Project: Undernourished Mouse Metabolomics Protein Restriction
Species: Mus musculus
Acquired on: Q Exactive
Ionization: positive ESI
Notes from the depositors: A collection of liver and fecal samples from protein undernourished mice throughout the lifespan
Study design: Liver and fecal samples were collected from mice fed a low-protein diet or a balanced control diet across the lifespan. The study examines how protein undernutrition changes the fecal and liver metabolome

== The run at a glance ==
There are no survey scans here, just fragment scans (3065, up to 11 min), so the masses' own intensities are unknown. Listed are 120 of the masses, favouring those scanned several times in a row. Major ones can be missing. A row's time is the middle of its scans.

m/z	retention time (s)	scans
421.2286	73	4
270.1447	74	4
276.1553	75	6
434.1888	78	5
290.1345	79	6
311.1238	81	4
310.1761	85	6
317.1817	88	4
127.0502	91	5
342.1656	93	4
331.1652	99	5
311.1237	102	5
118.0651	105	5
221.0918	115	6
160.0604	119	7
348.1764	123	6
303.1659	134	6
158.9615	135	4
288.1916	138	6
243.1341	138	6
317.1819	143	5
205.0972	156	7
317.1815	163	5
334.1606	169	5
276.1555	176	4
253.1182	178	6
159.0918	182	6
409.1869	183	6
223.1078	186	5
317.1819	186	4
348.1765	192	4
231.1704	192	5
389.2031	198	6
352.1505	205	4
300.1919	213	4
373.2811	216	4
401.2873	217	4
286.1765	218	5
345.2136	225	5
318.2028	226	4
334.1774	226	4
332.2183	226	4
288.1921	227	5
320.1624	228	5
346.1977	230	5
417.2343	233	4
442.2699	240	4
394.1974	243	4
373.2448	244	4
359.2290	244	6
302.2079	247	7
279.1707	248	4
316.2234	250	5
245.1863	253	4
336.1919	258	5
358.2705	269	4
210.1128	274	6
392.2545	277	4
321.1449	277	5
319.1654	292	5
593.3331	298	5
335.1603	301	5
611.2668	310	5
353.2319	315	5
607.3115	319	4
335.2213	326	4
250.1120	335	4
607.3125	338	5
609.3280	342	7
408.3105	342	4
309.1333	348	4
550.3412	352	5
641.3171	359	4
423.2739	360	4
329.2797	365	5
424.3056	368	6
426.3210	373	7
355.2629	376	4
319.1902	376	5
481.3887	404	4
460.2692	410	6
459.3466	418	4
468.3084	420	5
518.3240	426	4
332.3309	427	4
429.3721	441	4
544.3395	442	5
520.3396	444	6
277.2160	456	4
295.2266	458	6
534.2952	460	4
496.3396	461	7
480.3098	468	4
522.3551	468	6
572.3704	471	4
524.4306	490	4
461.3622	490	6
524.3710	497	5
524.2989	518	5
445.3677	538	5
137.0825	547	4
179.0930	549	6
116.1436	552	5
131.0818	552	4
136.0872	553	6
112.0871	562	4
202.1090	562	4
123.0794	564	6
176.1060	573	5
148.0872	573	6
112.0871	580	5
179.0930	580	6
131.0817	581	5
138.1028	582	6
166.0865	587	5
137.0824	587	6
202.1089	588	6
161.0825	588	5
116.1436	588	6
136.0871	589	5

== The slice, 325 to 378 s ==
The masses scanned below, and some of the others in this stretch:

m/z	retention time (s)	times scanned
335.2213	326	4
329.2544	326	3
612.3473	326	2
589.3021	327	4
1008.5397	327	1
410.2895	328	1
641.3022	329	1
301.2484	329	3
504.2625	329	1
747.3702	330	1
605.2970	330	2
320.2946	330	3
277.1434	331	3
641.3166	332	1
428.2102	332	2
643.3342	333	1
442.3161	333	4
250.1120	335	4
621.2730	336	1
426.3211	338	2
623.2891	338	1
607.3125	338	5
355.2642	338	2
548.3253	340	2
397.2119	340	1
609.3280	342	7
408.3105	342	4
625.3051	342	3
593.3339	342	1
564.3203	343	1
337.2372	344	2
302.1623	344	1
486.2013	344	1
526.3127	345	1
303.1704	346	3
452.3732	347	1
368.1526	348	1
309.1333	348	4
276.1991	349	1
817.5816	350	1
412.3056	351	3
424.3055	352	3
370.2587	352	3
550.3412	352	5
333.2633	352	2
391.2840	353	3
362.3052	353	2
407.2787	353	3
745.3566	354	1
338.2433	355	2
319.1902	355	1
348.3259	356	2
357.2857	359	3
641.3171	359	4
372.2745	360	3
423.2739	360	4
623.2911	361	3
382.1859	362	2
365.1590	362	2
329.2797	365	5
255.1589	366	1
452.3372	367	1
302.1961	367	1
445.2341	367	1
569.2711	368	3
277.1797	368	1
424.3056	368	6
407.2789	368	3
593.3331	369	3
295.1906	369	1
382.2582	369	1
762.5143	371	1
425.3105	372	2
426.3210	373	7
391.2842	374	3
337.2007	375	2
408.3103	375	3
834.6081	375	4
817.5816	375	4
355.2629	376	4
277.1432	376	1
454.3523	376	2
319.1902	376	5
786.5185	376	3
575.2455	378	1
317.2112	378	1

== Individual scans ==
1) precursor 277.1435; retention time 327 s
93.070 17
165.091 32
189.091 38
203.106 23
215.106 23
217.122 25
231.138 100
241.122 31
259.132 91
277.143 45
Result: C16H21O4+; most likely C16H20O4 as [M+H]+. No structure assigned.
Candidates, with the chance of each: 21% CC1=C(C)C(=O)C(CCC2(C)CCC(=O)O2)=C(C)C1=O as [M+H]+; 16% CC(=CCC1=C(C)C(=O)C(C)=C(C)C1=O)CCC(=O)O as [M+H]+; 7% Tocopheronic acid, CC1=C(C)C(=O)C(CCC(C)(O)CCC(=O)O)=C(C)C1=O as [M+H-H2O]+; 56% none of these
Annotated peaks: 93.070 C7H9+; 165.091 C10H13O2+; 189.091 C12H13O2+ loss of C4H8O2; 203.106 C13H15O2+ loss of C3H6O2; 215.106 C14H15O2+ loss of C2H6O2; 217.122 C14H17O2+ loss of C2H4O2; 231.138 C15H19O2+ loss of CH2O2; 241.122 C16H17O2+ loss of 2 H2O; 259.132 C16H19O3+ loss of H2O; 277.143 precursor

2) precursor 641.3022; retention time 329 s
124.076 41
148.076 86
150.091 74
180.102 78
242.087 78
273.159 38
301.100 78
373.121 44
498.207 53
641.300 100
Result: Tentative composition C33H45N4O7S+. This scan alone may not settle the call.
Candidates for C33H44N4O7S [M+H]+, with the chance of each: 6% CCC1=C(C)C(=O)NC1Cc1[nH]c(Cc2[nH]c(CC3NC4(OO4)C(CCS)=C3C)c(C)c2CCC(=O)O)c(CCC(=O)O)c1C; 4% C=CC1=C(O)NC(CC2NC(=Cc3[nH]c(C=C4NC(=O)C(C)C4C(C)S)c(C)c3CCC(=O)O)C(CCC(=O)O)=C2CO)C1C; 90% none of these
Annotated peaks: 124.076 C7H10NO+; 148.076 C9H10NO+; 150.091 C9H12NO+; 180.102 C10H14NO2+; 242.087 C14H14N2S+•; 273.159 C16H21N2O2+; 373.121 C19H21N2O4S+; 641.300 precursor

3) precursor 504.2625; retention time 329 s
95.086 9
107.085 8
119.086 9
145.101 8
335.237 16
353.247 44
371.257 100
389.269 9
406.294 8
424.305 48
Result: The ion is C24H42NO8S+.

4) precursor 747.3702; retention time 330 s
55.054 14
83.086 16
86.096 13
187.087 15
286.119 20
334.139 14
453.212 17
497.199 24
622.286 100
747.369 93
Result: Small ions: 86.096 C5H12N+, 83.086 C6H11+, 55.054 C4H7+. Candidate ion formulas, none certain: C38H55N2O13+, score 0.11. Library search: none.

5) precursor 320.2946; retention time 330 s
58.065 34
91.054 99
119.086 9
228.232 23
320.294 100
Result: C21H38NO+; most likely C21H38NO as [M]+. No structure assigned. Class: Benzene and substituted derivatives.
Candidates for C21H38NO [M]+, with the chance of each: 48% benzyl-(12-hydroxydodecyl)-dimethylazanium, C[N+](C)(CCCCCCCCCCCCO)Cc1ccccc1; 12% benzyl-(2-hydroxydodecyl)-dimethylazanium, CCCCCCCCCCC(O)C[N+](C)(C)Cc1ccccc1; 10% benzyl-(11-hydroxydodecyl)-dimethylazanium, CC(O)CCCCCCCCCC[N+](C)(C)Cc1ccccc1; 30% none of these
Annotated peaks: 58.065 C3H8N+; 91.054 C7H7+; 119.086 C9H11+; 228.232 C14H30NO+ loss of C7H8; 320.294 precursor

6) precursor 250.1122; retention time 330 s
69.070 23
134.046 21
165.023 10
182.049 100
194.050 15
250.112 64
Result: C11H16N5S+; most likely C11H15N5S as [M+H]+. No structure assigned. Class: Imidazopyrimidines.
Candidates for C11H15N5S [M+H]+, with the chance of each: 34% N-(3-methylbut-2-enyl)-2-methylsulfanyl-7H-purin-6-amine, CSc1nc(NCC=C(C)C)c2[nH]cnc2n1; 66% none of these
Annotated peaks: 69.070 C5H9+; 134.046 C5H4N5+; 165.023 C6H5N4S+ loss of C5H11N; 182.049 C6H8N5S+ loss of C5H8; 194.050 C7H8N5S+ loss of C4H8; 250.112 precursor

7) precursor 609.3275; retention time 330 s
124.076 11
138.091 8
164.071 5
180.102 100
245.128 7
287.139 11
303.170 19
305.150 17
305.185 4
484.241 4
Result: C33H45N4O7+; most likely C33H44N4O7 as [M+H]+. No structure assigned. Class: Tetrapyrroles and derivatives.
Annotated peaks: 124.076 C7H10NO+; 138.091 C8H12NO+; 164.071 C9H10NO2+; 180.102 C10H14NO2+; 245.128 C14H17N2O2+; 287.139 C16H19N2O3+; 303.170 C17H23N2O3+; 305.150 C16H21N2O4+; 305.185 C17H25N2O3+

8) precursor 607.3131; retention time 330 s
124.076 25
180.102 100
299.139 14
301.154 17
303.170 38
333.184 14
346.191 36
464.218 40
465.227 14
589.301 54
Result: C33H43N4O7+; most likely C33H42N4O7 as [M+H]+. No structure assigned. Class: Tetrapyrroles and derivatives.
Annotated peaks: 124.076 C7H10NO+; 180.102 C10H14NO2+; 299.139 C17H19N2O3+; 301.154 C17H21N2O3+; 303.170 C17H23N2O3+; 333.184 C23H25O2+; 346.191 C22H24N3O+; 464.218 C26H30N3O5+; 465.227 C28H33O6+; 589.301 C33H41N4O6+ loss of H2O

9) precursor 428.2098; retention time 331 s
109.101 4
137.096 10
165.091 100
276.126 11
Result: C21H34NO6S+; most likely C21H33NO6S as [M+H]+. No structure assigned.
Candidates for C21H33NO6S [M+H]+, with the chance of each: 23% Cc1c(C)c2c(c(C)c1O)CCC(C)(CCCC(C)C(=O)NCCS(=O)(=O)O)O2 (in silico); 77% none of these
Annotated peaks: 109.101 C8H13+; 137.096 C9H13O+; 165.091 C10H13O2+; 276.126 C12H22NO4S+

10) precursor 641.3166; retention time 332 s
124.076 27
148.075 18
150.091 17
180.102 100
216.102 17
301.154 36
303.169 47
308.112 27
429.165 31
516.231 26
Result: Small ions: 150.091 C9H12NO+, 124.076 C7H10NO+. No confident formula. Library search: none.

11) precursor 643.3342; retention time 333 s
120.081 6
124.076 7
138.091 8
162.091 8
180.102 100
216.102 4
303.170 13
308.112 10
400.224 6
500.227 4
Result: C33H47N4O9+; most likely C33H46N4O9 as [M+H]+. No structure assigned.
Annotated peaks: 120.081 C8H10N+; 124.076 C7H10NO+; 138.091 C8H12NO+; 162.091 C10H12NO+; 180.102 C10H14NO2+; 216.102 C13H14NO2+; 303.170 C17H23N2O3+; 308.112 C15H18NO6+; 500.227 C27H34NO8+

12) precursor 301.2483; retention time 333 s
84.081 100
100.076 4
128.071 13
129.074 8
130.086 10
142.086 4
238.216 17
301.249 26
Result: C16H33N2O3+; most likely C16H32N2O3 as [M+H]+. No structure assigned. Class: Carboxylic acids and derivatives.
Annotated peaks: 84.081 C5H10N+; 100.076 C5H10NO+; 128.071 C6H10NO2+; 130.086 C6H12NO2+; 142.086 C7H12NO2+; 238.216 C15H28NO+ loss of CH5NO2; 301.249 precursor

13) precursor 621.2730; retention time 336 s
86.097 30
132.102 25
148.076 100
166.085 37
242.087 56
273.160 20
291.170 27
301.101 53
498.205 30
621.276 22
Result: Small ions: 132.102 C6H14NO2+, 86.097 C5H12N+. No confident formula. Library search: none.

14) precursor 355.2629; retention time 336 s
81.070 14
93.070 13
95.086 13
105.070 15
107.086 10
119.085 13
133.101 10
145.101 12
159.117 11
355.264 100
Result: Small ions: 159.117 C12H15+, 145.101 C11H13+, 133.101 C10H13+, 119.085 C9H11+, 107.086 C8H11+, 105.070 C8H9+, 95.086 C7H11+, 93.070 C7H9+, 81.070 C6H9+. No confident formula. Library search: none.

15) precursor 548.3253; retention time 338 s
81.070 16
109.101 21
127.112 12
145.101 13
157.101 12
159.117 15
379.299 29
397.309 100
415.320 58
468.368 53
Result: The ion is C27H50NO8S+.

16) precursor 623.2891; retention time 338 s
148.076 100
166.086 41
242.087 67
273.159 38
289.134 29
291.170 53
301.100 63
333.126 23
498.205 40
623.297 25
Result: Tentative composition C33H43N4O6S+.
Annotated peaks: 148.076 C9H10NO+; 166.086 C9H12NO2+; 242.087 C14H14N2S+•; 273.159 C16H21N2O2+; 291.170 C16H23N2O3+; 498.205 C26H32N3O5S+

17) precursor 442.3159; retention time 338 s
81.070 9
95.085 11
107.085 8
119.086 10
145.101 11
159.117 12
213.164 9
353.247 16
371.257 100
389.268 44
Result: Tentatively alpha-Phocaecholic acid, CC(CC(O)C(=O)O)C1CCC2C3C(O)CC4CC(O)CCC4(C)C3CC(O)C12C or a related isomer (C24H40O6, [M+NH4]+). Class: Steroids and steroid derivatives.
Candidates for C24H40O6 [M+NH4]+, with the chance of each: 30% alpha-Phocaecholic acid, CC(CC(O)C(=O)O)C1CCC2C3C(O)CC4CC(O)CCC4(C)C3CC(O)C12C; 11% CC(CC(O)C(=O)O)C1CC(O)C2C3C(O)CC4CC(O)CCC4(C)C3CCC12C; 8% 1b,3a,7b-Trihydroxy-5b-cholanoic acid, CC12CCC3C(C(O)CC4CC(O)CC(O)C43C)C1CCC2C(O)CCCC(=O)O; 4% CC(CCC(=O)O)C1CCC2C3C(O)CC4CC(O)CCC4(CO)C3CC(O)C12C; 3% CC(CCC(=O)O)C1(O)CCC2C3C(O)CC4CC(O)CCC4(C)C3CC(O)C21C; 44% none of these
Annotated peaks: 81.070 C6H9+; 95.085 C7H11+; 107.085 C8H11+; 119.086 C9H11+; 145.101 C11H13+; 159.117 C12H15+; 213.164 C16H21+; 353.247 C24H33O2+; 371.257 C24H35O3+; 389.268 C24H37O4+ loss of 2 H2O + NH3

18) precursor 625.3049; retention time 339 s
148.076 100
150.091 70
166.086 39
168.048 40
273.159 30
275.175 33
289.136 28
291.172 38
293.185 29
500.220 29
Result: C33H45N4O6S+; most likely C33H44N4O6S as [M+H]+. No structure assigned. Class: Tetrapyrroles and derivatives.
Annotated peaks: 148.076 C9H10NO+; 150.091 C9H12NO+; 166.086 C9H12NO2+; 168.048 C8H10NOS+; 273.159 C16H21N2O2+; 275.175 C16H23N2O2+; 289.136 C16H21N2OS+; 291.172 C19H21N3+•; 293.185 C16H25N2O3+; 500.220 C26H34N3O5S+

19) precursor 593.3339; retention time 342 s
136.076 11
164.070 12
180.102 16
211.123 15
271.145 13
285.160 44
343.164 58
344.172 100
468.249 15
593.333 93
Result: C33H45N4O6+; most likely C33H44N4O6 as [M+H]+. No structure assigned. Class: Tetrapyrroles and derivatives.
Candidates for C33H44N4O6 [M+H]+, with the chance of each: 17% CCC1=C(C)C(CC2=NC(=Cc3[nH]c(CC4NC(=O)C(C)C4CC)c(C)c3CCC(=O)O)C(CCC(=O)O)=C2C)NC1=O (in silico); 83% none of these
Annotated peaks: 136.076 C8H10NO+; 164.070 C9H10NO2+; 180.102 C10H14NO2+; 211.123 C14H15N2+; 271.145 C16H19N2O2+; 285.160 C17H21N2O2+; 343.164 C19H23N2O4+; 344.172 C19H24N2O4+•; 468.249 C26H34N3O5+; 593.333 precursor

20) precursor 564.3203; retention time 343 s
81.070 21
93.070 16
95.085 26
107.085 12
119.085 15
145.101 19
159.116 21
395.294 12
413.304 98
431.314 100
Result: C27H50NO9S+; most likely C27H46O9S as [M+NH4]+. No structure assigned.

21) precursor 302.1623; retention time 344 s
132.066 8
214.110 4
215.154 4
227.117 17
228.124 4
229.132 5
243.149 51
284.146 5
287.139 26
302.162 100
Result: No confident formula. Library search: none.

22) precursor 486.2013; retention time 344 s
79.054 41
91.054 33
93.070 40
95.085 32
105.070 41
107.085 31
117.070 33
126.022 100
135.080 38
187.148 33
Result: Candidate ion formulas, none certain: C19H36NO11S+, score 0.50. The first would be C19H35NO11S as [M+H]+. Under C19H36NO11S+: peaks explained: 187.148 C14H19+, 135.080 C9H11O+, 126.022 C2H8NO3S+, 117.070 C9H9+, 107.085 C8H11+, 105.070 C8H9+, 95.085 C7H11+, 93.070 C7H9+, 91.054 C7H7+, 79.054 C6H7+. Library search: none.

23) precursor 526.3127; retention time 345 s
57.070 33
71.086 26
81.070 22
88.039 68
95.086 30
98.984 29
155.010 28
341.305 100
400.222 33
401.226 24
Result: A weak lead: LPS 18:0, C24H48NO9P, [M+H]+.
Annotated peaks: 57.070 C4H9+; 71.086 C5H11+; 81.070 C6H9+; 88.039 C3H6NO2+; 95.086 C7H11+; 98.984 H4O4P+; 155.010 C3H8O5P+; 341.305 C21H41O3+

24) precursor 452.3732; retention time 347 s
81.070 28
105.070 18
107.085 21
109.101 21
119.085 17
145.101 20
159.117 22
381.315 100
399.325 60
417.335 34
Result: C27H50NO4+; most likely C27H46O4 as [M+NH4]+. No structure assigned. Class: Steroids and steroid derivatives.
Candidates for C27H46O4 [M+NH4]+, with the chance of each: 12% 3alpha,7alpha,12alpha-trihydroxy-5beta-cholestan-26-al, CC(C=O)CCCC(C)C1CCC2C3C(O)CC4CC(O)CCC4(C)C3CC(O)C12C; 4% 5-Cholestene-3beta,7alpha,12alpha,25-tetrol, CC(CCCC(C)(C)O)C1CCC2C3C(O)C=C4CC(O)CCC4(C)C3CC(O)C12C; 3% CC(CCC(O)C(C)(C)O)C1CCC2C3C(O)CC4CC(=O)CCC4(C)C3CCC12C; 81% none of these
Annotated peaks: 81.070 C6H9+; 105.070 C8H9+; 107.085 C8H11+; 109.101 C8H13+; 119.085 C9H11+; 145.101 C11H13+; 159.117 C12H15+; 381.315 C27H41O+; 399.325 C27H43O2+ loss of 2 H2O + NH3; 417.335 C27H45O3+ loss of H2O + NH3

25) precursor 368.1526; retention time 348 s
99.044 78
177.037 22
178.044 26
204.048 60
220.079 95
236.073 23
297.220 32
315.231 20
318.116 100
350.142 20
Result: Tentative composition C18H26NO5S+.
Annotated peaks: 99.044 C5H7O2+; 177.037 C10H9OS+; 178.044 C10H10OS+•; 204.048 C11H10NOS+; 220.079 C12H14NOS+; 236.073 C12H14NO2S+; 318.116 C17H20NO3S+; 350.142 C18H24NO4S+ loss of H2O

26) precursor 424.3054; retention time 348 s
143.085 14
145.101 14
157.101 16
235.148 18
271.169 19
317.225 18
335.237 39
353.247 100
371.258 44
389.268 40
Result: [M+NH4]+ of C24H38O5; best candidate, uncertain: 7-Ketodeoxycholic acid, CC(CCC(=O)O)C1CCC2C3C(=O)CC4CC(O)CCC4(C)C3CC(O)C12C. Class: Steroids and steroid derivatives.
Candidates for C24H38O5 [M+NH4]+, with the chance of each: 65% 7-Ketodeoxycholic acid, CC(CCC(=O)O)C1CCC2C3C(=O)CC4CC(O)CCC4(C)C3CC(O)C12C; 35% none of these
Annotated peaks: 143.085 C11H11+; 145.101 C11H13+; 157.101 C12H13+; 335.237 C24H31O+; 353.247 C24H33O2+; 371.258 C24H35O3+ loss of 2 H2O + NH3; 389.268 C24H37O4+ loss of H2O + NH3

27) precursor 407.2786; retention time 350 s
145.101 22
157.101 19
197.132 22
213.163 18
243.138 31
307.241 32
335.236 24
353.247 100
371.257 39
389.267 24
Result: Appears at about the same time as scan 26, and the two masses fit one molecule, C24H38O5, as [M+NH4]+ there and [M+H]+ here. Going by this scan only: Level 2: 3-alpha-7-beta-12-keto | C24H38O5 | [M+H]+ | CC(CCC(=O)O)C1CCC2C3C(O)CC4CC(O)CCC4(C)C3CC(=O)C12C. Belongs to Steroids and steroid derivatives.
Annotated peaks: 145.101 C11H13+; 157.101 C12H13+; 197.132 C15H17+; 213.163 C16H21+; 307.241 C23H31+; 335.236 C24H31O+; 353.247 C24H33O2+ loss of 3 H2O; 371.257 C24H35O3+ loss of 2 H2O; 389.267 C24H37O4+ loss of H2O

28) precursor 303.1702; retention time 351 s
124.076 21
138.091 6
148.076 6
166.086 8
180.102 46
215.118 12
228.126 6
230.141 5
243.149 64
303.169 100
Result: Tentatively CCC1=C(C)C(=O)NC1=Cc1[nH]c(C)c(CCC(=O)O)c1C or a related isomer (C17H22N2O3, [M+H]+).
Candidates for C17H22N2O3 [M+H]+, with the chance of each: 36% CCC1=C(C)C(=O)NC1=Cc1[nH]c(C)c(CCC(=O)O)c1C; 3% CCC1=C(CC)C(=Cc2[nH]cc(CCC(=O)O)c2C)NC1=O; 61% none of these
Annotated peaks: 124.076 C7H10NO+; 138.091 C8H12NO+; 148.076 C9H10NO+; 166.086 C9H12NO2+; 180.102 C10H14NO2+; 215.118 C13H15N2O+ loss of C4H8O2; 228.126 C14H16N2O+•; 243.149 C15H19N2O+ loss of C2H4O2; 303.169 precursor

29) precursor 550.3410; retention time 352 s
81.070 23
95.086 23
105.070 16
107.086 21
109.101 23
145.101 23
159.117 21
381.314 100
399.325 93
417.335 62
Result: The ion is C27H52NO8S+.

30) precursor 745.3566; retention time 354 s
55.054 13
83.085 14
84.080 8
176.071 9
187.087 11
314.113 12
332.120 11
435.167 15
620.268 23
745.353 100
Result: Small ions: 84.080 C5H10N+, 83.085 C6H11+, 55.054 C4H7+. No confident formula. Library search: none.

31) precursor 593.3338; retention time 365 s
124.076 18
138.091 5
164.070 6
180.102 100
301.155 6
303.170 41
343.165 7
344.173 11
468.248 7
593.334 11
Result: Likely Urobilinogen, CCC1=C(C)C(Cc2[nH]c(Cc3[nH]c(CC4NC(=O)C(C)=C4CC)c(C)c3CCC(=O)O)c(CCC(=O)O)c2C)NC1=O (C33H44N4O6, [M+H]+). Class: Tetrapyrroles and derivatives.
Candidates for C33H44N4O6 [M+H]+, with the chance of each: 71% Urobilinogen, CCC1=C(C)C(Cc2[nH]c(Cc3[nH]c(CC4NC(=O)C(C)=C4CC)c(C)c3CCC(=O)O)c(CCC(=O)O)c2C)NC1=O; 6% CCC1=C(C)C(Cc2[nH]c(Cc3[nH]c(CC4NC(=O)C(CC)=C4C)c(C)c3CCC(=O)O)c(CCC(=O)O)c2C)NC1=O; 23% none of these
Annotated peaks: 124.076 C7H10NO+; 138.091 C8H12NO+; 164.070 C9H10NO2+; 180.102 C10H14NO2+; 301.155 C17H21N2O3+; 303.170 C17H23N2O3+; 343.165 C19H23N2O4+; 344.173 C19H24N2O4+•; 468.248 C26H34N3O5+; 593.334 precursor

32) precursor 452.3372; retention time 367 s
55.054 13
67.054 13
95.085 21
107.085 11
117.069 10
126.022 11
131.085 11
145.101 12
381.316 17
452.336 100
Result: Tentative composition C26H46NO5+. This scan alone may not settle the call.
Annotated peaks: 55.054 C4H7+; 67.054 C5H7+; 95.085 C7H11+; 107.085 C8H11+; 117.069 C9H9+; 131.085 C10H11+; 145.101 C11H13+; 452.336 precursor

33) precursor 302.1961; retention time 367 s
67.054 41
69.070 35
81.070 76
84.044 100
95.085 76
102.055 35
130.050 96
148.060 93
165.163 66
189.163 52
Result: [M+H]+ of C15H27NO5; best candidate, uncertain: Glu-C10:0, CCCCCCCCCC(=O)NC(CCC(=O)O)C(=O)O. Class: Carboxylic acids and derivatives.
Candidates for C15H27NO5 [M+H]+, with the chance of each: 69% Glu-C10:0, CCCCCCCCCC(=O)NC(CCC(=O)O)C(=O)O; 31% none of these
Annotated peaks: 67.054 C5H7+; 69.070 C5H9+; 81.070 C6H9+; 84.044 C4H6NO+; 95.085 C7H11+; 102.055 C4H8NO2+; 130.050 C5H8NO3+; 148.060 C5H10NO4+; 165.163 C12H21+; 189.163 C14H21+

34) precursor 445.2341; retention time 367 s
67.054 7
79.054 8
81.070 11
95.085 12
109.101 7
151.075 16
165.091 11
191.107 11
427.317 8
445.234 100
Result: Small ions: 109.101 C8H13+, 95.085 C7H11+, 81.070 C6H9+, 79.054 C6H7+, 67.054 C5H7+. Candidate ion formulas, none certain: C24H33N2O6+, score 0.09. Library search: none.

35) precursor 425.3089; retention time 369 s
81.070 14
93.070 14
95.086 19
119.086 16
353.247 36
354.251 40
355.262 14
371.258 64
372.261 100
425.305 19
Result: The ion is C24H42NO5+. Class: Steroids and steroid derivatives. The selected precursor is its M+1 isotope peak.

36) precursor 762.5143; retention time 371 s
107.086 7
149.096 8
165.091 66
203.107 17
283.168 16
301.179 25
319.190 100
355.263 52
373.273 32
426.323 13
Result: Small ions: 149.096 C10H13O+, 107.086 C8H11+. No confident formula. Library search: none.

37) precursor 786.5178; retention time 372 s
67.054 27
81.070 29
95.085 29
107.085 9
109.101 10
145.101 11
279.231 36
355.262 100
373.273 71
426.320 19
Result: Small ions: 145.101 C11H13+, 109.101 C8H13+, 107.085 C8H11+, 95.085 C7H11+, 81.070 C6H9+, 67.054 C5H7+. No confident formula. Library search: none.

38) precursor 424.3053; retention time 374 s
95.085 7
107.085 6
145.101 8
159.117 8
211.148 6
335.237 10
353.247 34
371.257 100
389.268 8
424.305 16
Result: C24H38O5, seen as [M+NH4]+. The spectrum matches 3-Dehydrocholic acid, CC(CCC(=O)O)C1CCC2C3C(O)CC4CC(=O)CCC4(C)C3CC(O)C12C (MSI level 2). Compound class: Lipids and lipid-like molecules > Steroids and steroid derivatives.
Annotated peaks: 95.085 C7H11+; 107.085 C8H11+; 145.101 C11H13+; 159.117 C12H15+; 211.148 C16H19+; 335.237 C24H31O+; 353.247 C24H33O2+; 371.257 C24H35O3+ loss of 2 H2O + NH3; 424.305 precursor

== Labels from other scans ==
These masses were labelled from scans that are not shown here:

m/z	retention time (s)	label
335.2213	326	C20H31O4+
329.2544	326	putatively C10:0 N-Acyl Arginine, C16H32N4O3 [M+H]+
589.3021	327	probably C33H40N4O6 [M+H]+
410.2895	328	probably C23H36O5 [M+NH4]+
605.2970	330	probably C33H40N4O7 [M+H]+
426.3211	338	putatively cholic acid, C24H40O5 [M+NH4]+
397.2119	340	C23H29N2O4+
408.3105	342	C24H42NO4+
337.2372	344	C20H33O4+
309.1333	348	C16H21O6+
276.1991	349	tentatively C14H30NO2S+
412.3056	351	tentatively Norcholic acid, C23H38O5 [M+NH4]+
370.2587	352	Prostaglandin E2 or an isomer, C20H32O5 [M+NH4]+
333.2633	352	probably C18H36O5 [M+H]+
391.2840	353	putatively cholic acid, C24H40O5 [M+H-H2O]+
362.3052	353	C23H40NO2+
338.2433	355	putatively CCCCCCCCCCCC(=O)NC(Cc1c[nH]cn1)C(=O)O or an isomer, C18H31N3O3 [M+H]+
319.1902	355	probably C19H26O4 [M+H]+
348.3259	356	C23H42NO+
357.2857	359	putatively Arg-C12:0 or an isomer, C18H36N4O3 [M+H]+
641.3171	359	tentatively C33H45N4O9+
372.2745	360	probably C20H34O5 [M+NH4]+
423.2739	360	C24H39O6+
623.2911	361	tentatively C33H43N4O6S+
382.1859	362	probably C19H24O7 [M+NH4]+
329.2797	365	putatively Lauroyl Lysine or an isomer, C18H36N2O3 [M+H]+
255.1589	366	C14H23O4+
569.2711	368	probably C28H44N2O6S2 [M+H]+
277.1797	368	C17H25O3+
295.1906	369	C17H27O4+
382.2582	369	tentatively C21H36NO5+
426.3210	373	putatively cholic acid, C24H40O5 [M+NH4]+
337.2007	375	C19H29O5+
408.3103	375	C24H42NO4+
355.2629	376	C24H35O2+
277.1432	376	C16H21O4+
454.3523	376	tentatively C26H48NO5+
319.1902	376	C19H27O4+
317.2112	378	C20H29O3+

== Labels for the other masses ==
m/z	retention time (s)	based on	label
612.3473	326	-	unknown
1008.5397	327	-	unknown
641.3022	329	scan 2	tentatively C33H45N4O7S+
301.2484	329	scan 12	probably C16H32N2O3 [M+H]+
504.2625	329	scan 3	probably C24H42NO8S+
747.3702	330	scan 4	unknown
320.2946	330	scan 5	probably C21H38NO [M]+
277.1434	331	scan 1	probably C16H20O4 [M+H]+
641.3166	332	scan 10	unknown
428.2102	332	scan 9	probably C21H33NO6S [M+H]+
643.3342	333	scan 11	probably C33H46N4O9 [M+H]+
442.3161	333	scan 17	tentatively alpha-Phocaecholic acid or an isomer, C24H40O6 [M+NH4]+
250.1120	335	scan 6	probably C11H15N5S [M+H]+
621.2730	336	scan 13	unknown
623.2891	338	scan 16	tentatively C33H43N4O6S+
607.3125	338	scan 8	probably C33H42N4O7 [M+H]+
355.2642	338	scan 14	unknown
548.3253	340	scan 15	probably C27H50NO8S+
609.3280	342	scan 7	probably C33H44N4O7 [M+H]+
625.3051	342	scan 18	probably C33H44N4O6S [M+H]+
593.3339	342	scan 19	probably C33H44N4O6 [M+H]+
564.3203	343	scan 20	probably C27H46O9S [M+NH4]+
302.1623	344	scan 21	unknown
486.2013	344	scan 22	unknown
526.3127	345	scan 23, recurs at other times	tentatively LPS 18:0, C24H48NO9P [M+H]+ (perhaps background, or a peak's tail)
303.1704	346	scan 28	tentatively CCC1=C(C)C(=O)NC1=Cc1[nH]c(C)c(CCC(=O)O)c1C or an isomer, C17H22N2O3 [M+H]+
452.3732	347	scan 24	probably C27H46O4 [M+NH4]+
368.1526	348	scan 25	tentatively C18H26NO5S+
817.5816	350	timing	probably [2M+H]+ of the molecule that gives 391.2840 (putatively cholic acid)
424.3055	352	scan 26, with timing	tentatively 7-Ketodeoxycholic acid, C24H38O5 [M+NH4]+, though it may just be [M+NH4]+ of the molecule that gives 407.2787 (putatively 3-alpha-7-beta-12-keto)
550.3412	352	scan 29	probably C27H52NO8S+
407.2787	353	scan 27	putatively 3-alpha-7-beta-12-keto, C24H38O5 [M+H]+
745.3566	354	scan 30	unknown
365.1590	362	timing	probably [M+H]+ of the molecule that gives 382.1859 (C19H24O7)
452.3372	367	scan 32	tentatively C26H46NO5+
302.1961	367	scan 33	tentatively Glu-C10:0, C15H27NO5 [M+H]+
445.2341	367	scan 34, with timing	probably [M+K]+ of the molecule that gives 424.3056 (putatively 3-Dehydrocholic acid)
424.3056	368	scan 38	putatively 3-Dehydrocholic acid, C24H38O5 [M+NH4]+
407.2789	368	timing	probably [M+H]+ of the molecule that gives 424.3056 (putatively 3-Dehydrocholic acid)
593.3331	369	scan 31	likely Urobilinogen, C33H44N4O6 [M+H]+
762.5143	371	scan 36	unknown
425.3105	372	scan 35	perhaps an isotope peak of C24H42NO5+
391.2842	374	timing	probably [M+H-H2O]+ of the molecule that gives 426.3210 (putatively cholic acid)
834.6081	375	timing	probably [2M+NH4]+ of the molecule that gives 426.3210 (putatively cholic acid)
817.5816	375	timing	probably [2M+H]+ of the molecule that gives 426.3210 (putatively cholic acid)
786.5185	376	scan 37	unknown
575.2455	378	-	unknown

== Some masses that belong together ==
- At 353 s, 2 masses probably come from one molecule, putatively cholic acid (C24H40O5): 391.2840 [M+H-H2O]+ and 817.5816 [2M+H]+.
- At 362 s, 2 masses probably come from one molecule, C19H24O7: 382.1859 [M+NH4]+ and 365.1590 [M+H]+.
- At 368 s, 3 masses probably come from one molecule, putatively 3-Dehydrocholic acid (C24H38O5): 424.3056 [M+NH4]+, 407.2789 [M+H]+ and 445.2341 [M+K]+.
- At 373 s, 4 masses probably come from one molecule, putatively cholic acid (C24H40O5): 426.3210 [M+NH4]+, 391.2842 [M+H-H2O]+, 817.5816 [2M+H]+ and 834.6081 [2M+NH4]+.